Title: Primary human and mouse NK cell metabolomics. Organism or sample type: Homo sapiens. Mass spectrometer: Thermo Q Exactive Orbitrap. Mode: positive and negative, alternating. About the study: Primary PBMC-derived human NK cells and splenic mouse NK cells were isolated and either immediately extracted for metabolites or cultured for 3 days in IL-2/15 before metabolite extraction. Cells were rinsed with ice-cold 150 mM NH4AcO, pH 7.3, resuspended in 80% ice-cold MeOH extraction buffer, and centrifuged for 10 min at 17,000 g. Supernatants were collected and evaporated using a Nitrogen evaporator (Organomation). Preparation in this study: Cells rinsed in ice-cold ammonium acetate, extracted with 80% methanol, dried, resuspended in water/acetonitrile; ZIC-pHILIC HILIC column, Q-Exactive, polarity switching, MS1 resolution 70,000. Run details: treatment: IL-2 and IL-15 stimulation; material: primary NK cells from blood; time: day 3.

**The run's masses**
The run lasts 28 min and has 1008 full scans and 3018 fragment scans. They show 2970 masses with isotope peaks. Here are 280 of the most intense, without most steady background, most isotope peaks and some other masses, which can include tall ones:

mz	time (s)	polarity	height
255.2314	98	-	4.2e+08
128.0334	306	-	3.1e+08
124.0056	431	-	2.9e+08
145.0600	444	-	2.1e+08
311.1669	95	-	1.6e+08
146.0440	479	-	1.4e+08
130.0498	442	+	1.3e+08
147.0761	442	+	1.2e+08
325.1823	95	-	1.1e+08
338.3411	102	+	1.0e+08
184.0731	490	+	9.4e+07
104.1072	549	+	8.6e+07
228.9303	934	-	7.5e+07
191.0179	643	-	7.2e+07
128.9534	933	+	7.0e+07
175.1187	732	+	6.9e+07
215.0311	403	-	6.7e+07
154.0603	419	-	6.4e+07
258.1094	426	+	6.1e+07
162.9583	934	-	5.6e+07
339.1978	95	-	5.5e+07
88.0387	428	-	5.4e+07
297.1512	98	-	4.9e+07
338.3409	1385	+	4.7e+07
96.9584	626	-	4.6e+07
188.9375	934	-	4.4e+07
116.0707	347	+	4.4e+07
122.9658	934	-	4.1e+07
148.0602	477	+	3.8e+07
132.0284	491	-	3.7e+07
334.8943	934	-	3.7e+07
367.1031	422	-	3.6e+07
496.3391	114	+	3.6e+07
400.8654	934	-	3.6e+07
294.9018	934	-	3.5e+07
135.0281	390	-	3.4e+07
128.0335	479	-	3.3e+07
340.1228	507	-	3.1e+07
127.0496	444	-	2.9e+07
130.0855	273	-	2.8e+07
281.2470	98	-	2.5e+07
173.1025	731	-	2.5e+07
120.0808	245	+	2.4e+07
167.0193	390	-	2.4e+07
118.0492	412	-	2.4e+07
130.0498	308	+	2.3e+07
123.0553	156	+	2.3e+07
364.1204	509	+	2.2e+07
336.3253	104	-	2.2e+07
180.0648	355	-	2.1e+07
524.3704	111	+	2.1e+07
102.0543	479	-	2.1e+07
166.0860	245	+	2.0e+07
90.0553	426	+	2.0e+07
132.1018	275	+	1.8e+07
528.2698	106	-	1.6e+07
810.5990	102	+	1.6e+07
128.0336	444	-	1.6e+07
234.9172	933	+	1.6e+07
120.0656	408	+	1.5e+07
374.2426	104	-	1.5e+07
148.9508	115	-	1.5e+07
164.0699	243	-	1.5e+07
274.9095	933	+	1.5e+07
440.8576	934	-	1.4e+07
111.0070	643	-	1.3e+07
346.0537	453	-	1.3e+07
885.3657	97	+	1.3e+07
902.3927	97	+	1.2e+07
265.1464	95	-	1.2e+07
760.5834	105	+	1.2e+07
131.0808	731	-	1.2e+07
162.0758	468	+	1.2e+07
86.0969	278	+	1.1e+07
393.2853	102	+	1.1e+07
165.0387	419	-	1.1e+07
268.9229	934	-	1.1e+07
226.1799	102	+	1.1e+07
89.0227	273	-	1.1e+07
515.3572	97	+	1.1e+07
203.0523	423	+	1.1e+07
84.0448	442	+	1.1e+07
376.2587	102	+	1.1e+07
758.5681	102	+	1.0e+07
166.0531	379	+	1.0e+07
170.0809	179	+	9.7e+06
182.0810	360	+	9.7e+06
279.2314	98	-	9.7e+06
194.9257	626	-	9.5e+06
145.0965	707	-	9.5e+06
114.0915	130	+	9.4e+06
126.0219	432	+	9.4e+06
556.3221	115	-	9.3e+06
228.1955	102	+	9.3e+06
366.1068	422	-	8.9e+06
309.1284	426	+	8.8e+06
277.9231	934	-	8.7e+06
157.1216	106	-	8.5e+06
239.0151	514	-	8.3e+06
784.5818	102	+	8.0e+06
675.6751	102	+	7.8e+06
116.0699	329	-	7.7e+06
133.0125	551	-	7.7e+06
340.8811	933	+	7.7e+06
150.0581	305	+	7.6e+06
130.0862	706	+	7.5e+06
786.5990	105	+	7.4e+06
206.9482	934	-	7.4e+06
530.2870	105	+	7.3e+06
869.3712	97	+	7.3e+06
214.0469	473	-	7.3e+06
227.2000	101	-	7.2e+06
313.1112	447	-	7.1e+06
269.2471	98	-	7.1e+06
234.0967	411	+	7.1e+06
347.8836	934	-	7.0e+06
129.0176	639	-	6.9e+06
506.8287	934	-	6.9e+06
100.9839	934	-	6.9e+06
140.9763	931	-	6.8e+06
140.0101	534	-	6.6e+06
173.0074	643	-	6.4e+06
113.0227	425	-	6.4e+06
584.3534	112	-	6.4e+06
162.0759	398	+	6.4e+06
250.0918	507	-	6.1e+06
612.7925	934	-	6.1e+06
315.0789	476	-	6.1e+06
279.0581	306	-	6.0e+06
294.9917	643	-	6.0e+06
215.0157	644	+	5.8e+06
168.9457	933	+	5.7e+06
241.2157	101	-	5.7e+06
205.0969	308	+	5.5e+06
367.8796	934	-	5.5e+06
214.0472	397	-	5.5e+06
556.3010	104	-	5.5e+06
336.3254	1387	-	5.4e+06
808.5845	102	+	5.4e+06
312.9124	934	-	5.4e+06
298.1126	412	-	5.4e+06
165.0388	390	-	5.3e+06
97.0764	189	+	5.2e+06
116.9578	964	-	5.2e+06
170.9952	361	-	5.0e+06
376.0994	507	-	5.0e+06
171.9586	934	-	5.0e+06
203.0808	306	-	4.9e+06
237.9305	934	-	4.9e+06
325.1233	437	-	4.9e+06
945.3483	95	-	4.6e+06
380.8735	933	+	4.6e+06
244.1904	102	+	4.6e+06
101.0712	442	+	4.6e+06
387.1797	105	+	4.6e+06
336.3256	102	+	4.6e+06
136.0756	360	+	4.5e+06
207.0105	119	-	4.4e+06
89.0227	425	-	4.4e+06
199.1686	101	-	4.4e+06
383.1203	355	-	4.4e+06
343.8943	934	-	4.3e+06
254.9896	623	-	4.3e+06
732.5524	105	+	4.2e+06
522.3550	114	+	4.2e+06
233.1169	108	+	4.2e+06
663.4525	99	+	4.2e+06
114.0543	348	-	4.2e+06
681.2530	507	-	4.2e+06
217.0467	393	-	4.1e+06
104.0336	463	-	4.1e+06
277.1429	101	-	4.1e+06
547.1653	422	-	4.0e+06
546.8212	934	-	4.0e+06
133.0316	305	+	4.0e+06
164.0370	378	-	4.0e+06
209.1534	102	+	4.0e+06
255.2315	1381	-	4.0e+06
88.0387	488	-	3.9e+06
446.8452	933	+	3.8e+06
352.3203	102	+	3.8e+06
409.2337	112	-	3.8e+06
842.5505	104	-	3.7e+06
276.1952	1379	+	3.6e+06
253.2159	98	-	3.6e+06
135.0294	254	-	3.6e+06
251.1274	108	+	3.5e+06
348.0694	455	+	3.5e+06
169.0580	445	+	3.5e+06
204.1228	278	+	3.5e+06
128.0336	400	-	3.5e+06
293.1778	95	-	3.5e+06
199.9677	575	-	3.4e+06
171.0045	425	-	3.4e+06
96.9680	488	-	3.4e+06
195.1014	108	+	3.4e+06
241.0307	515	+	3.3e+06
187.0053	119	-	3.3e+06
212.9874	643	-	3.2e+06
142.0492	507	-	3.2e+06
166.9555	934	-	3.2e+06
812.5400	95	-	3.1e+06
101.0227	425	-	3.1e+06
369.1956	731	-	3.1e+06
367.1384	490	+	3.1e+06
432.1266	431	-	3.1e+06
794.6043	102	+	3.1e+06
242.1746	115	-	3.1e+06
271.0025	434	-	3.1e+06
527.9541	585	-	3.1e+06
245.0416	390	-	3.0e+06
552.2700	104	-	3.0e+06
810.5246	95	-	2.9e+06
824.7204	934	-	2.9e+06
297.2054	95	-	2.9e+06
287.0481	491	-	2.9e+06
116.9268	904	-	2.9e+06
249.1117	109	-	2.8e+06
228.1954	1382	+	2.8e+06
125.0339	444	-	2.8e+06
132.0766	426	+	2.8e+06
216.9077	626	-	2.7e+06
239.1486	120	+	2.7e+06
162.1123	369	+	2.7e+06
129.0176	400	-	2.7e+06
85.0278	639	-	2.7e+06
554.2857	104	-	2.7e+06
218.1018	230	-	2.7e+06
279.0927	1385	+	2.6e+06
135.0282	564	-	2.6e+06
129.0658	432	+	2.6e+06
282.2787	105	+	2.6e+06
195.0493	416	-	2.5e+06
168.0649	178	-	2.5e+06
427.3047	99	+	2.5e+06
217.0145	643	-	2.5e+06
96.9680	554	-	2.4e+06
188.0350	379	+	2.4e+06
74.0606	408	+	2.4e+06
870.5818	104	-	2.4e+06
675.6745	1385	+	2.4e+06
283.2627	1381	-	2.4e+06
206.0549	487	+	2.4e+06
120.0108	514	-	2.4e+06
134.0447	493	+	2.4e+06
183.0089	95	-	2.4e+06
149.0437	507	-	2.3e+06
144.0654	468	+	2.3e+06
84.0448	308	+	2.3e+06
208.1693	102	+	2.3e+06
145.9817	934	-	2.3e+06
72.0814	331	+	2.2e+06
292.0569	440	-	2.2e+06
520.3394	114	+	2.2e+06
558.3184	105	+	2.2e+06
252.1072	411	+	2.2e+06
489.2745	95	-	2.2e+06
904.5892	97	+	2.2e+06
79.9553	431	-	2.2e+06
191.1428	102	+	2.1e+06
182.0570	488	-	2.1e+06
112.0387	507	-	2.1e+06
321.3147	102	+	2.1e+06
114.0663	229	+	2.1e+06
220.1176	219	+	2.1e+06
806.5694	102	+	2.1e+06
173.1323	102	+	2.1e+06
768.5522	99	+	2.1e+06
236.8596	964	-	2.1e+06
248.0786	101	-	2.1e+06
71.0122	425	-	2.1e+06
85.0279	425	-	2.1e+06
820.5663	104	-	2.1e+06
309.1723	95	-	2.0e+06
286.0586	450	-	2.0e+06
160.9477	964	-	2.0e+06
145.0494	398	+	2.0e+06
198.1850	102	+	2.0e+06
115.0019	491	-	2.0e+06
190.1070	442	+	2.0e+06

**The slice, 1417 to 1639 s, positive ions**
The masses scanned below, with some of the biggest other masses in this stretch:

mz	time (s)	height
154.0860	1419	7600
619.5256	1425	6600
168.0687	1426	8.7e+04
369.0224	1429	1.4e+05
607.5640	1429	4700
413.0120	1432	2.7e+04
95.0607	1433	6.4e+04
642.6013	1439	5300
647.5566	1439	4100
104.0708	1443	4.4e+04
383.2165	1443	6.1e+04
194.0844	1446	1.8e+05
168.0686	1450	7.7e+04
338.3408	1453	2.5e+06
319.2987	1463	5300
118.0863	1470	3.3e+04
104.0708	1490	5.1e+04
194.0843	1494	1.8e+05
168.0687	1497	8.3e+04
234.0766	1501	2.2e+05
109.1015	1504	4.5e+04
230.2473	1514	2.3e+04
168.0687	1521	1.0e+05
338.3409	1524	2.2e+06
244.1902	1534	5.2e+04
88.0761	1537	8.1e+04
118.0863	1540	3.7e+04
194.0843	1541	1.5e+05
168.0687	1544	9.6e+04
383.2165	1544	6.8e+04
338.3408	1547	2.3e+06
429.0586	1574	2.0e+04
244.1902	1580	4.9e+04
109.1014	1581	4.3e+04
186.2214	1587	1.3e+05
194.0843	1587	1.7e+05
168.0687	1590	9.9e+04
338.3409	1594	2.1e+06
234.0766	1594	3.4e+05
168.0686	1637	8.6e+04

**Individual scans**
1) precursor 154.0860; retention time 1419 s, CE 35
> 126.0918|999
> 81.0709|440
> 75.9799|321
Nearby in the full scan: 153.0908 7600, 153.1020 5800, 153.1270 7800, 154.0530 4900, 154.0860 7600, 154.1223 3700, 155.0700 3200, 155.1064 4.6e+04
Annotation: The ion is C8H12NO2+.
Annotated peaks:
- 81.0709 C6H9+ (C2H3NO2 lost)
- 126.0918 C7H12NO+ (CO lost)

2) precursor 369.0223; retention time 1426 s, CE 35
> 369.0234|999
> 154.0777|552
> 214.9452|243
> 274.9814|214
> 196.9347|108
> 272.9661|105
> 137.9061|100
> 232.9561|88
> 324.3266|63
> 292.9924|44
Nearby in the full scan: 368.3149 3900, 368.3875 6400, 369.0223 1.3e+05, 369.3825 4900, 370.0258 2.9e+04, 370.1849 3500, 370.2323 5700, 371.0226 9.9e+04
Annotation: Likely inorganic or metal-containing ion.

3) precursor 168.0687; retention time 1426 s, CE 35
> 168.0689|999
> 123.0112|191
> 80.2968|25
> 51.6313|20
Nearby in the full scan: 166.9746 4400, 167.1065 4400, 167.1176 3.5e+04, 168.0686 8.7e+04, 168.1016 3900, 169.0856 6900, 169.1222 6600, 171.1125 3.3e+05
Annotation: Best ion formula, uncertain: C5H14NO3S+. This scan alone may not settle the call.
Annotated peaks:
- 123.0112 C3H7O3S+ (C2H7N lost)
- 168.0689 precursor

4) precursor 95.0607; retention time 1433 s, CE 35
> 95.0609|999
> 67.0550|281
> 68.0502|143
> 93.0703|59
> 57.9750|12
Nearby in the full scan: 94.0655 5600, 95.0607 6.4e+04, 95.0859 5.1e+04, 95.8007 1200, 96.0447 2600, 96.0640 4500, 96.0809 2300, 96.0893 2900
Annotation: Ion C5H7N2+, likely [M+H]+ of C5H6N2; structure open.

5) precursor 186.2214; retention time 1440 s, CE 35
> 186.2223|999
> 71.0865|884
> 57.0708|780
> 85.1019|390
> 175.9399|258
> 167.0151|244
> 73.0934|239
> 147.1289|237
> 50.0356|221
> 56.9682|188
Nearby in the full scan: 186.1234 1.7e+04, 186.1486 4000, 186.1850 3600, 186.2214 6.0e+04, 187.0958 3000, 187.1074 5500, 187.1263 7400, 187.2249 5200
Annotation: Tentative formulas, best first: C12H28N+, score 0.65. Assuming C12H28N+: assigned ions: 85.1019 C6H13+, 71.0865 C5H11+, 57.0708 C4H9+. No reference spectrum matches.

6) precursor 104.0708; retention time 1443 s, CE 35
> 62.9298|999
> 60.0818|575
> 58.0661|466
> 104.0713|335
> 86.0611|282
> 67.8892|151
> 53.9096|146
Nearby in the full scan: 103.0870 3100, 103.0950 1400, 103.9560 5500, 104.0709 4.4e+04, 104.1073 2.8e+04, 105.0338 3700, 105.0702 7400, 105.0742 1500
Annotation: Ion C4H10NO2+, likely [M+H]+ of C4H9NO2; structure open.
Annotated peaks:
- 58.0661 C3H8N+ (CH2O2 lost)
- 60.0818 C3H10N+ (CO2 lost)
- 86.0611 C4H8NO+ (H2O lost)
- 104.0713 precursor
Ranked candidates for C4H9NO2 [M+H]+:
- N-Ethylglycine, CCNCC(=O)O 0.11
- 2-aminobutyric acid, CCC(N)C(=O)O 0.11
- Dimethylglycine, CN(C)CC(=O)O 0.06
- Methyl L-alaninate, COC(=O)C(C)N 0.04
- none of these 0.68

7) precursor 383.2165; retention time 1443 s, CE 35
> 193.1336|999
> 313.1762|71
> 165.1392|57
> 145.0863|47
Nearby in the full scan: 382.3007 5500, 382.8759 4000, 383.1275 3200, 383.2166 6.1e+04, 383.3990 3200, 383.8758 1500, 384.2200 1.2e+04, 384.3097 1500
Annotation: Low-mass fragments fit 165.1392 C10H17N2+. Tentative formulas, best first: C19H31N2O6+, score 0.45. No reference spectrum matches.

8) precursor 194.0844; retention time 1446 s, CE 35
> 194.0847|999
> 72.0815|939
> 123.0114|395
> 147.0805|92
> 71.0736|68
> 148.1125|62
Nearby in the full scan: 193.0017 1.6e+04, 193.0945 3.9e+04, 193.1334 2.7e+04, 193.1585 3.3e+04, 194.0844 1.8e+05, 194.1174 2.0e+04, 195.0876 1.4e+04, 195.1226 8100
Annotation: Best ion formula, uncertain: C7H16NO3S+.
Annotated peaks:
- 72.0815 C4H10N+
- 123.0114 C3H7O3S+ (C4H9N lost)
- 194.0847 precursor

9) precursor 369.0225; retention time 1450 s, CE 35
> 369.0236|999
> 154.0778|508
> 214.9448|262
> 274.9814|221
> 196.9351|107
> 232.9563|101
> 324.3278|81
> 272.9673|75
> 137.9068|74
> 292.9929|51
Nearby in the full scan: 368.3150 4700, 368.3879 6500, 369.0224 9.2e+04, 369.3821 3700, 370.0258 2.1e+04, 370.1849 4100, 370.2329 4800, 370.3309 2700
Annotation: Likely inorganic or metal-containing ion.

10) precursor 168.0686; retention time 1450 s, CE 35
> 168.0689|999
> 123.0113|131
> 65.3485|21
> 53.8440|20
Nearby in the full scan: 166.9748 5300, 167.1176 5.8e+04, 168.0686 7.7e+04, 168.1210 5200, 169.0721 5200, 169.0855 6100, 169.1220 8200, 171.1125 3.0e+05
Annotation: The ion is C5H14NO3S+. This scan alone may not settle the call.
Annotated peaks:
- 123.0113 C3H7O3S+ (C2H7N lost)
- 168.0689 precursor

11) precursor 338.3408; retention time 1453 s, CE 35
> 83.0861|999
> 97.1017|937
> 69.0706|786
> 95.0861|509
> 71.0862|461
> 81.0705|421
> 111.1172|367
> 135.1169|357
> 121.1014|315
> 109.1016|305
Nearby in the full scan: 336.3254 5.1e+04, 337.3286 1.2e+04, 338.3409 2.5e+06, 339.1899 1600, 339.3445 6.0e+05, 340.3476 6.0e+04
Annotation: Ion C22H44NO+, likely [M+H]+ of C22H43NO; structure open. Class: Fatty Acyls.
Annotated peaks:
- 69.0706 C5H9+
- 71.0862 C5H11+
- 81.0705 C6H9+
- 83.0861 C6H11+
- 95.0861 C7H11+
- 97.1017 C7H13+
- 109.1016 C8H13+
- 111.1172 C8H15+
- 121.1014 C9H13+
- 135.1169 C10H15+

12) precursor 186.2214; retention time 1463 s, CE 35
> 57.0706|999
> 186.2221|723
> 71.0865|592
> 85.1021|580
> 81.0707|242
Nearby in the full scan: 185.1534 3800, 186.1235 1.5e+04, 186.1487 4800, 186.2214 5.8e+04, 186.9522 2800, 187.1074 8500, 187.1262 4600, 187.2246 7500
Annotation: The ion is C12H28N+. Class: Organonitrogen compounds.
Annotated peaks:
- 57.0706 C4H9+
- 71.0865 C5H11+
- 85.1021 C6H13+
- 186.2221 precursor

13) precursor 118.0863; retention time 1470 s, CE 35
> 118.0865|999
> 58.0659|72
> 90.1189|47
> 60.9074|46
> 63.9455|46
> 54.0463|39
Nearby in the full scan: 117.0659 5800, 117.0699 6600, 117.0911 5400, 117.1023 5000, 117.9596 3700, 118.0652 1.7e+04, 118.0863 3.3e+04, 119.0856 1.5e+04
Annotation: Best ion formula, uncertain: C5H12NO2+.

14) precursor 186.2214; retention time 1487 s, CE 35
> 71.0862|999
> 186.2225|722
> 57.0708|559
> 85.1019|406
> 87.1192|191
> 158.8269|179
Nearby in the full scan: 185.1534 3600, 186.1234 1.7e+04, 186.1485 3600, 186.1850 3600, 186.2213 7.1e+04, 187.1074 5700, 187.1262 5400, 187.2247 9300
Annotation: The ion is C12H28N+.
Annotated peaks:
- 57.0708 C4H9+
- 71.0862 C5H11+
- 85.1019 C6H13+
- 186.2225 precursor

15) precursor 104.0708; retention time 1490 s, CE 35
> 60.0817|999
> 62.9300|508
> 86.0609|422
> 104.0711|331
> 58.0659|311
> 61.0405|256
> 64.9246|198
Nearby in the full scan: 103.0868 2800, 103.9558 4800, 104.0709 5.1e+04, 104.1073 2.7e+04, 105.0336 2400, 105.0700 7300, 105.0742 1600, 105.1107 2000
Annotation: Ion C4H10NO2+, likely [M+H]+ of C4H9NO2; structure open.
Annotated peaks:
- 58.0659 C3H8N+ (CH2O2 lost)
- 60.0817 C3H10N+ (CO2 lost)
- 86.0609 C4H8NO+ (H2O lost)
- 104.0711 precursor
Ranked candidates for C4H9NO2 [M+H]+:
- N-Ethylglycine, CCNCC(=O)O 0.11
- 2-aminobutyric acid, CCC(N)C(=O)O 0.11
- Dimethylglycine, CN(C)CC(=O)O 0.06
- Methyl L-alaninate, COC(=O)C(C)N 0.04
- none of these 0.68

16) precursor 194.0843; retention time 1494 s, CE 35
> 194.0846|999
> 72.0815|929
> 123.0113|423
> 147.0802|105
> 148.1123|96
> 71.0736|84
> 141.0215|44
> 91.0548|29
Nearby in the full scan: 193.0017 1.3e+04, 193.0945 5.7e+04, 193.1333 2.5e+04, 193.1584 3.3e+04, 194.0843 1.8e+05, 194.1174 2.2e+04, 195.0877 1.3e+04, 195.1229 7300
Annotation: Best ion formula, uncertain: C7H16NO3S+.
Annotated peaks:
- 72.0815 C4H10N+
- 123.0113 C3H7O3S+ (C4H9N lost)
- 194.0846 precursor

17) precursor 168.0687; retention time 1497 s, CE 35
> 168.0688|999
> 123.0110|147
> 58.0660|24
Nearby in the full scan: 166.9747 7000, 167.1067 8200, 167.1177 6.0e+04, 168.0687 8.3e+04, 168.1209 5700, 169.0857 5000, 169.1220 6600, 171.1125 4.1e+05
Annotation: The ion is C5H14NO3S+. Class: Organic sulfonic acids and derivatives. Possibly formed in the source.
Annotated peaks:
- 58.0660 C3H8N+
- 123.0110 C3H7O3S+ (C2H7N lost)
- 168.0688 precursor

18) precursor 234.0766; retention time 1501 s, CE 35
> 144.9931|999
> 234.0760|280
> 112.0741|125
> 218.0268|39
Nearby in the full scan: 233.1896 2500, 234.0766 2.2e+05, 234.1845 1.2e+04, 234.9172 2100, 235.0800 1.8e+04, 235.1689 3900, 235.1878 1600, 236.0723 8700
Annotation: Best ion formula, uncertain: C7H17NNaO4S+.
Annotated peaks:
- 112.0741 C4H11NNaO+
- 144.9931 C3H6NaO3S+ (C4H11NO lost)
- 234.0760 precursor

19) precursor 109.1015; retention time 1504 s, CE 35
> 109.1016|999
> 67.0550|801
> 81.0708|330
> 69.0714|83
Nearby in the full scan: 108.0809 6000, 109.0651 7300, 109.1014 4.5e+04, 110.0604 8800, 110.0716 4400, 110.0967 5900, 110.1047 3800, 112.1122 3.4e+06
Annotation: Best ion formula, uncertain: C8H13+.
Annotated peaks:
- 67.0550 C5H7+ (C3H6 lost)
- 69.0714 C5H9+ (C3H4 lost)
- 81.0708 C6H9+ (C2H4 lost)
- 109.1016 precursor

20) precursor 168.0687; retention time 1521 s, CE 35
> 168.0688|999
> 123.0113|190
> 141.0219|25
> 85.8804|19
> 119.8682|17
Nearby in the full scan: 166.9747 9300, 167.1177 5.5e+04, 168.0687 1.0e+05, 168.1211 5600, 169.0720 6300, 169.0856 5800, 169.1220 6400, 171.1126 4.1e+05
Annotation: Best ion formula, uncertain: C5H14NO3S+. Possibly formed in the source.
Annotated peaks:
- 123.0113 C3H7O3S+ (C2H7N lost)
- 168.0688 precursor

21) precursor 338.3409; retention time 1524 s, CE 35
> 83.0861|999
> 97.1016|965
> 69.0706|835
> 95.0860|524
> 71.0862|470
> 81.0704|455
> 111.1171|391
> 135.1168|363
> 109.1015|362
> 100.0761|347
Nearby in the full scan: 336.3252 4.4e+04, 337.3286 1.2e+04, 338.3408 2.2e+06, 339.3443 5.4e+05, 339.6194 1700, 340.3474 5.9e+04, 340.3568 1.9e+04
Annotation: Ion C22H44NO+, likely [M+H]+ of C22H43NO; structure open.
Annotated peaks:
- 69.0706 C5H9+
- 71.0862 C5H11+
- 81.0704 C6H9+
- 83.0861 C6H11+
- 95.0860 C7H11+
- 97.1016 C7H13+
- 100.0761 C5H10NO+
- 109.1015 C8H13+
- 111.1171 C8H15+
- 135.1168 C10H15+

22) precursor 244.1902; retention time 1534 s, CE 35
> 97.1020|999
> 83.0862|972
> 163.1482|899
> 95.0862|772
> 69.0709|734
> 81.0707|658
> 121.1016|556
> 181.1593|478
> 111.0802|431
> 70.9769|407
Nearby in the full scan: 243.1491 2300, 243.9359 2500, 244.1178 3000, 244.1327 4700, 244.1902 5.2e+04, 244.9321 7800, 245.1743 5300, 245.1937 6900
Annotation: Best ion formula, uncertain: C13H26NO3+. This spectrum alone may not be enough to confirm it.
Annotated peaks:
- 69.0709 C5H9+
- 81.0707 C6H9+
- 83.0862 C6H11+
- 95.0862 C7H11+
- 97.1020 C7H13+
- 111.0802 C7H11O+
- 121.1016 C9H13+
- 163.1482 C12H19+
- 181.1593 C12H21O+ (CH5NO2 lost)

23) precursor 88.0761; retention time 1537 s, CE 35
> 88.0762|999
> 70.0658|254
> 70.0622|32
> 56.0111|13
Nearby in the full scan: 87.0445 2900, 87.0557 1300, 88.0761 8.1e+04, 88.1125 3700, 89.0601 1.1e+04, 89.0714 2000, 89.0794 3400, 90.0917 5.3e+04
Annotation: Best ion formula, uncertain: C4H10NO+.
Annotated peaks:
- 70.0658 C4H8N+ (H2O lost)
- 88.0762 precursor
Ranked candidates for C4H9NO [M+H]+:
- 2-(1-Aziridinyl)ethanol, OCCN1CC1 0.31
- none of these 0.69

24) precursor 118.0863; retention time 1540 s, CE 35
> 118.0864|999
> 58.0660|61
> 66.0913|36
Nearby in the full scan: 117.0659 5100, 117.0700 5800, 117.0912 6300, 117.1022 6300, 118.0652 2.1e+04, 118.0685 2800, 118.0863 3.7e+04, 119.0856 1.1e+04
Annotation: The ion is C5H12NO2+. This scan alone may not settle the call.
Annotated peaks:
- 58.0660 C3H8N+ (C2H4O2 lost)
- 118.0864 precursor

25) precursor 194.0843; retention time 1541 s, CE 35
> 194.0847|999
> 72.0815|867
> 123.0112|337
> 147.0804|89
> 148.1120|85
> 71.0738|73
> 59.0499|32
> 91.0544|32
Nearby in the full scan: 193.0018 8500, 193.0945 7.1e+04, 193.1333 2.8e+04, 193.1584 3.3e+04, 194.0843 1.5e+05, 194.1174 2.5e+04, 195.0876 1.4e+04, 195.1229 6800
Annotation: Best ion formula, uncertain: C7H16NO3S+.
Annotated peaks:
- 72.0815 C4H10N+
- 123.0112 C3H7O3S+ (C4H9N lost)
- 194.0847 precursor

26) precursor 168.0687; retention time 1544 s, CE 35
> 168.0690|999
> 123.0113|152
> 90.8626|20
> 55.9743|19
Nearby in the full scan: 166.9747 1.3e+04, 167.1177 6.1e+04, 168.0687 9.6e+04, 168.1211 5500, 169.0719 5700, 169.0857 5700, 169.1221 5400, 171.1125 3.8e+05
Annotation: Best ion formula, uncertain: C5H14NO3S+. Possibly formed in the source.
Annotated peaks:
- 123.0113 C3H7O3S+ (C2H7N lost)
- 168.0690 precursor

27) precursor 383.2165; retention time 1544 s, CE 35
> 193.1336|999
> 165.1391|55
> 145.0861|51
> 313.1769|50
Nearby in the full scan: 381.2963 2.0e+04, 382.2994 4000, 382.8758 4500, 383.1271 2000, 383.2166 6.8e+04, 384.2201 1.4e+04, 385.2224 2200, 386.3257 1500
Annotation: Tentative formulas, best first: C19H31N2O6+, score 0.51. If right, neutral C19H30N2O6, [M+H]+. Assuming C19H31N2O6+: peaks explained: 313.1769 C15H25N2O5+, 193.1336 C11H17N2O+, 165.1391 C10H17N2+, 145.0861 C7H13O3+. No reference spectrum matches.

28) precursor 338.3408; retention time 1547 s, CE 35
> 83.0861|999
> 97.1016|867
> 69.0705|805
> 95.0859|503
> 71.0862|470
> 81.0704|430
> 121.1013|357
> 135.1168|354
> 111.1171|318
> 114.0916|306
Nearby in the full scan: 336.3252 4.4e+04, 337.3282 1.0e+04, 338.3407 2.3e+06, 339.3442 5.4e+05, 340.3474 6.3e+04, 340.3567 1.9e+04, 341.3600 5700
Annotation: Ion C22H44NO+, likely [M+H]+ of C22H43NO; structure open. Class: Fatty Acyls.
Annotated peaks:
- 69.0705 C5H9+
- 71.0862 C5H11+
- 81.0704 C6H9+
- 83.0861 C6H11+
- 95.0859 C7H11+
- 97.1016 C7H13+
- 111.1171 C8H15+
- 114.0916 C6H12NO+
- 121.1013 C9H13+
- 135.1168 C10H15+

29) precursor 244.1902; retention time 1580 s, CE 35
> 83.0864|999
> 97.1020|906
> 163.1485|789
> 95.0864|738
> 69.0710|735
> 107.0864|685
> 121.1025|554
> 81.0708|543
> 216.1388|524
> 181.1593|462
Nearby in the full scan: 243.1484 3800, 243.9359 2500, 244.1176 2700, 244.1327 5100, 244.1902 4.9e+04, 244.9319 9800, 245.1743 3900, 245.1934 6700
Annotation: Best ion formula, uncertain: C13H26NO3+. This spectrum alone may not be enough to confirm it.
Annotated peaks:
- 69.0710 C5H9+
- 81.0708 C6H9+
- 83.0864 C6H11+
- 95.0864 C7H11+
- 97.1020 C7H13+
- 107.0864 C8H11+
- 121.1025 C9H13+
- 163.1485 C12H19+
- 181.1593 C12H21O+ (CH5NO2 lost)
Ranked candidates for C13H25NO3 [M+H]+:
- 13-amino-13-oxotridecanoic acid, NC(=O)CCCCCCCCCCCC(=O)O (in silico) 0.13
- none of these 0.87

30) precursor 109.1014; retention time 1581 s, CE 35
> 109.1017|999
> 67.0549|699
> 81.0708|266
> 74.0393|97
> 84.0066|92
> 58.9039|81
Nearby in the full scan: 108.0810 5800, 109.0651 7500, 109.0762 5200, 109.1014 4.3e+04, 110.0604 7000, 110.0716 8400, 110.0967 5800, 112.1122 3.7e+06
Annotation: Best ion formula, uncertain: C8H13+.
Annotated peaks:
- 67.0549 C5H7+ (C3H6 lost)
- 81.0708 C6H9+ (C2H4 lost)
- 109.1017 precursor

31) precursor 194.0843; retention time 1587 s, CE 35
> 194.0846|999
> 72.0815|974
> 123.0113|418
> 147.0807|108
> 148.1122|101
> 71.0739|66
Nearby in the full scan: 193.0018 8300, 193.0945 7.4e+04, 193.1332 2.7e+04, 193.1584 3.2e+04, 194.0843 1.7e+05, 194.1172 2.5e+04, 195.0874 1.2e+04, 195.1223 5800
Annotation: Best ion formula, uncertain: C7H16NO3S+.
Annotated peaks:
- 72.0815 C4H10N+
- 123.0113 C3H7O3S+ (C4H9N lost)
- 194.0846 precursor

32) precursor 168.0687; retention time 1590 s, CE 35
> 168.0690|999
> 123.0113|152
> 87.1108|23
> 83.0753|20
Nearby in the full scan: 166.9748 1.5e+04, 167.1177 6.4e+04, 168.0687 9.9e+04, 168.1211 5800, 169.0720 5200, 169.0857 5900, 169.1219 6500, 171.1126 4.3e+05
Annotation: Best ion formula, uncertain: C5H14NO3S+. Class: Organic sulfonic acids and derivatives. Possibly formed in the source.
Annotated peaks:
- 123.0113 C3H7O3S+ (C2H7N lost)
- 168.0690 precursor

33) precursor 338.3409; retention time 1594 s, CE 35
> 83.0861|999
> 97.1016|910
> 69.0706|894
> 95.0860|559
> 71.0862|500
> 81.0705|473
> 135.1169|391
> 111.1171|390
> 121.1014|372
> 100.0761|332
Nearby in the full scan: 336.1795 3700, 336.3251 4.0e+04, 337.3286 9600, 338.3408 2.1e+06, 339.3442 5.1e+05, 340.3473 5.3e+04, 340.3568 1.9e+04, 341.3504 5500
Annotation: Ion C22H44NO+, likely [M+H]+ of C22H43NO; structure open. Class: Fatty Acyls.
Annotated peaks:
- 69.0706 C5H9+
- 71.0862 C5H11+
- 81.0705 C6H9+
- 83.0861 C6H11+
- 95.0860 C7H11+
- 97.1016 C7H13+
- 100.0761 C5H10NO+
- 111.1171 C8H15+
- 121.1014 C9H13+
- 135.1169 C10H15+

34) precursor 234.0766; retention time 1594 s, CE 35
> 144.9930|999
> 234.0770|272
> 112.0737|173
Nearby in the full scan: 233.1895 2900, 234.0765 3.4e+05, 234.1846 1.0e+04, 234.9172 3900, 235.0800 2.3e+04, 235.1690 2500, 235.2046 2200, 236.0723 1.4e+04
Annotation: Best ion formula, uncertain: C7H17NNaO4S+.
Annotated peaks:
- 112.0737 C4H11NNaO+
- 144.9930 C3H6NaO3S+ (C4H11NO lost)
- 234.0770 precursor
Ranked candidates for C7H17NO4S [M+Na]+:
- C[N+](C)(CCO)CCCS(=O)(=O)[O-] 0.10
- none of these 0.90

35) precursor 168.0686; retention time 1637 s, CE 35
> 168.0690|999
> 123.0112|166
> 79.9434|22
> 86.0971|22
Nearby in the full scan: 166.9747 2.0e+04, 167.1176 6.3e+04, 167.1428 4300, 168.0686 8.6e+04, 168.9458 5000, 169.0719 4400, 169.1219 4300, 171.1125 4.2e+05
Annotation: The ion is C5H14NO3S+. Class: Organic sulfonic acids and derivatives. Possibly formed in the source.
Annotated peaks:
- 86.0971 C5H12N+ (H2O3S lost)
- 123.0112 C3H7O3S+ (C2H7N lost)
- 168.0690 precursor

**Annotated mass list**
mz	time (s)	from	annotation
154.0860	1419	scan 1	C8H12NO2+
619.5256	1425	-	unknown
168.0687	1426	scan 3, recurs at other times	tentatively C5H14NO3S+ (perhaps background, or a peak's tail)
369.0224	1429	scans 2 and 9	probably an inorganic or metal-containing ion
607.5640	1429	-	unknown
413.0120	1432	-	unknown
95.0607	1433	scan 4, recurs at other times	probably C5H6N2 [M+H]+ (perhaps background, or a peak's tail)
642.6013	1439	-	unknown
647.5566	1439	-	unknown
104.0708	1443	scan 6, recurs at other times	probably C4H9NO2 [M+H]+ (perhaps background, or a peak's tail)
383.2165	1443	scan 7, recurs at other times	unknown (perhaps background, or a peak's tail)
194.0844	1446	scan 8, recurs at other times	tentatively C7H16NO3S+ (perhaps background, or a peak's tail)
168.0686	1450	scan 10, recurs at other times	probably C5H14NO3S+ (perhaps background, or a peak's tail)
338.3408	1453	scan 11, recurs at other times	probably C22H43NO [M+H]+ (perhaps background, or a peak's tail)
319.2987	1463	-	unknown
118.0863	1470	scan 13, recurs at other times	tentatively C5H12NO2+ (perhaps background, or a peak's tail)
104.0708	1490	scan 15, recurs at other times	probably C4H9NO2 [M+H]+ (perhaps background, or a peak's tail)
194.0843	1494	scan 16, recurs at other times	tentatively C7H16NO3S+ (perhaps background, or a peak's tail)
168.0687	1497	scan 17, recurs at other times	C5H14NO3S+ (perhaps background, or a peak's tail)
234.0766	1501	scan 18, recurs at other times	tentatively C7H17NNaO4S+ (perhaps background, or a peak's tail)
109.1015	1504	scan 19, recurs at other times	tentatively C8H13+ (perhaps background, or a peak's tail)
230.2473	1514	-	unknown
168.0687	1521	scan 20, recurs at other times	tentatively C5H14NO3S+ (perhaps background, or a peak's tail)
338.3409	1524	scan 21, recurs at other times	probably C22H43NO [M+H]+ (perhaps background, or a peak's tail)
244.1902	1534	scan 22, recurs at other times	tentatively C13H26NO3+ (perhaps background, or a peak's tail)
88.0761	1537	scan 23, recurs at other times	tentatively C4H10NO+ (perhaps background, or a peak's tail)
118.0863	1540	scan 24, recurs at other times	probably C5H12NO2+ (perhaps background, or a peak's tail)
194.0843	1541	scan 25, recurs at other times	tentatively C7H16NO3S+ (perhaps background, or a peak's tail)
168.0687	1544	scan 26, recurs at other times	tentatively C5H14NO3S+ (perhaps background, or a peak's tail)
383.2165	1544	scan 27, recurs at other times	unknown (perhaps background, or a peak's tail)
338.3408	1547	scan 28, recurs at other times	probably C22H43NO [M+H]+ (perhaps background, or a peak's tail)
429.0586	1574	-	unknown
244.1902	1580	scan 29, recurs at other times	tentatively C13H26NO3+ (perhaps background, or a peak's tail)
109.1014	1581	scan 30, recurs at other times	tentatively C8H13+ (perhaps background, or a peak's tail)
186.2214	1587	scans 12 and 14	C12H28N+
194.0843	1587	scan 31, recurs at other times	tentatively C7H16NO3S+ (perhaps background, or a peak's tail)
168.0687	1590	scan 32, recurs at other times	tentatively C5H14NO3S+ (perhaps background, or a peak's tail)
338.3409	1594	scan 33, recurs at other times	probably C22H43NO [M+H]+ (perhaps background, or a peak's tail)
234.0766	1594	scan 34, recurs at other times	tentatively C7H17NNaO4S+ (perhaps background, or a peak's tail)
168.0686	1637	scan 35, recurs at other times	C5H14NO3S+ (perhaps background, or a peak's tail)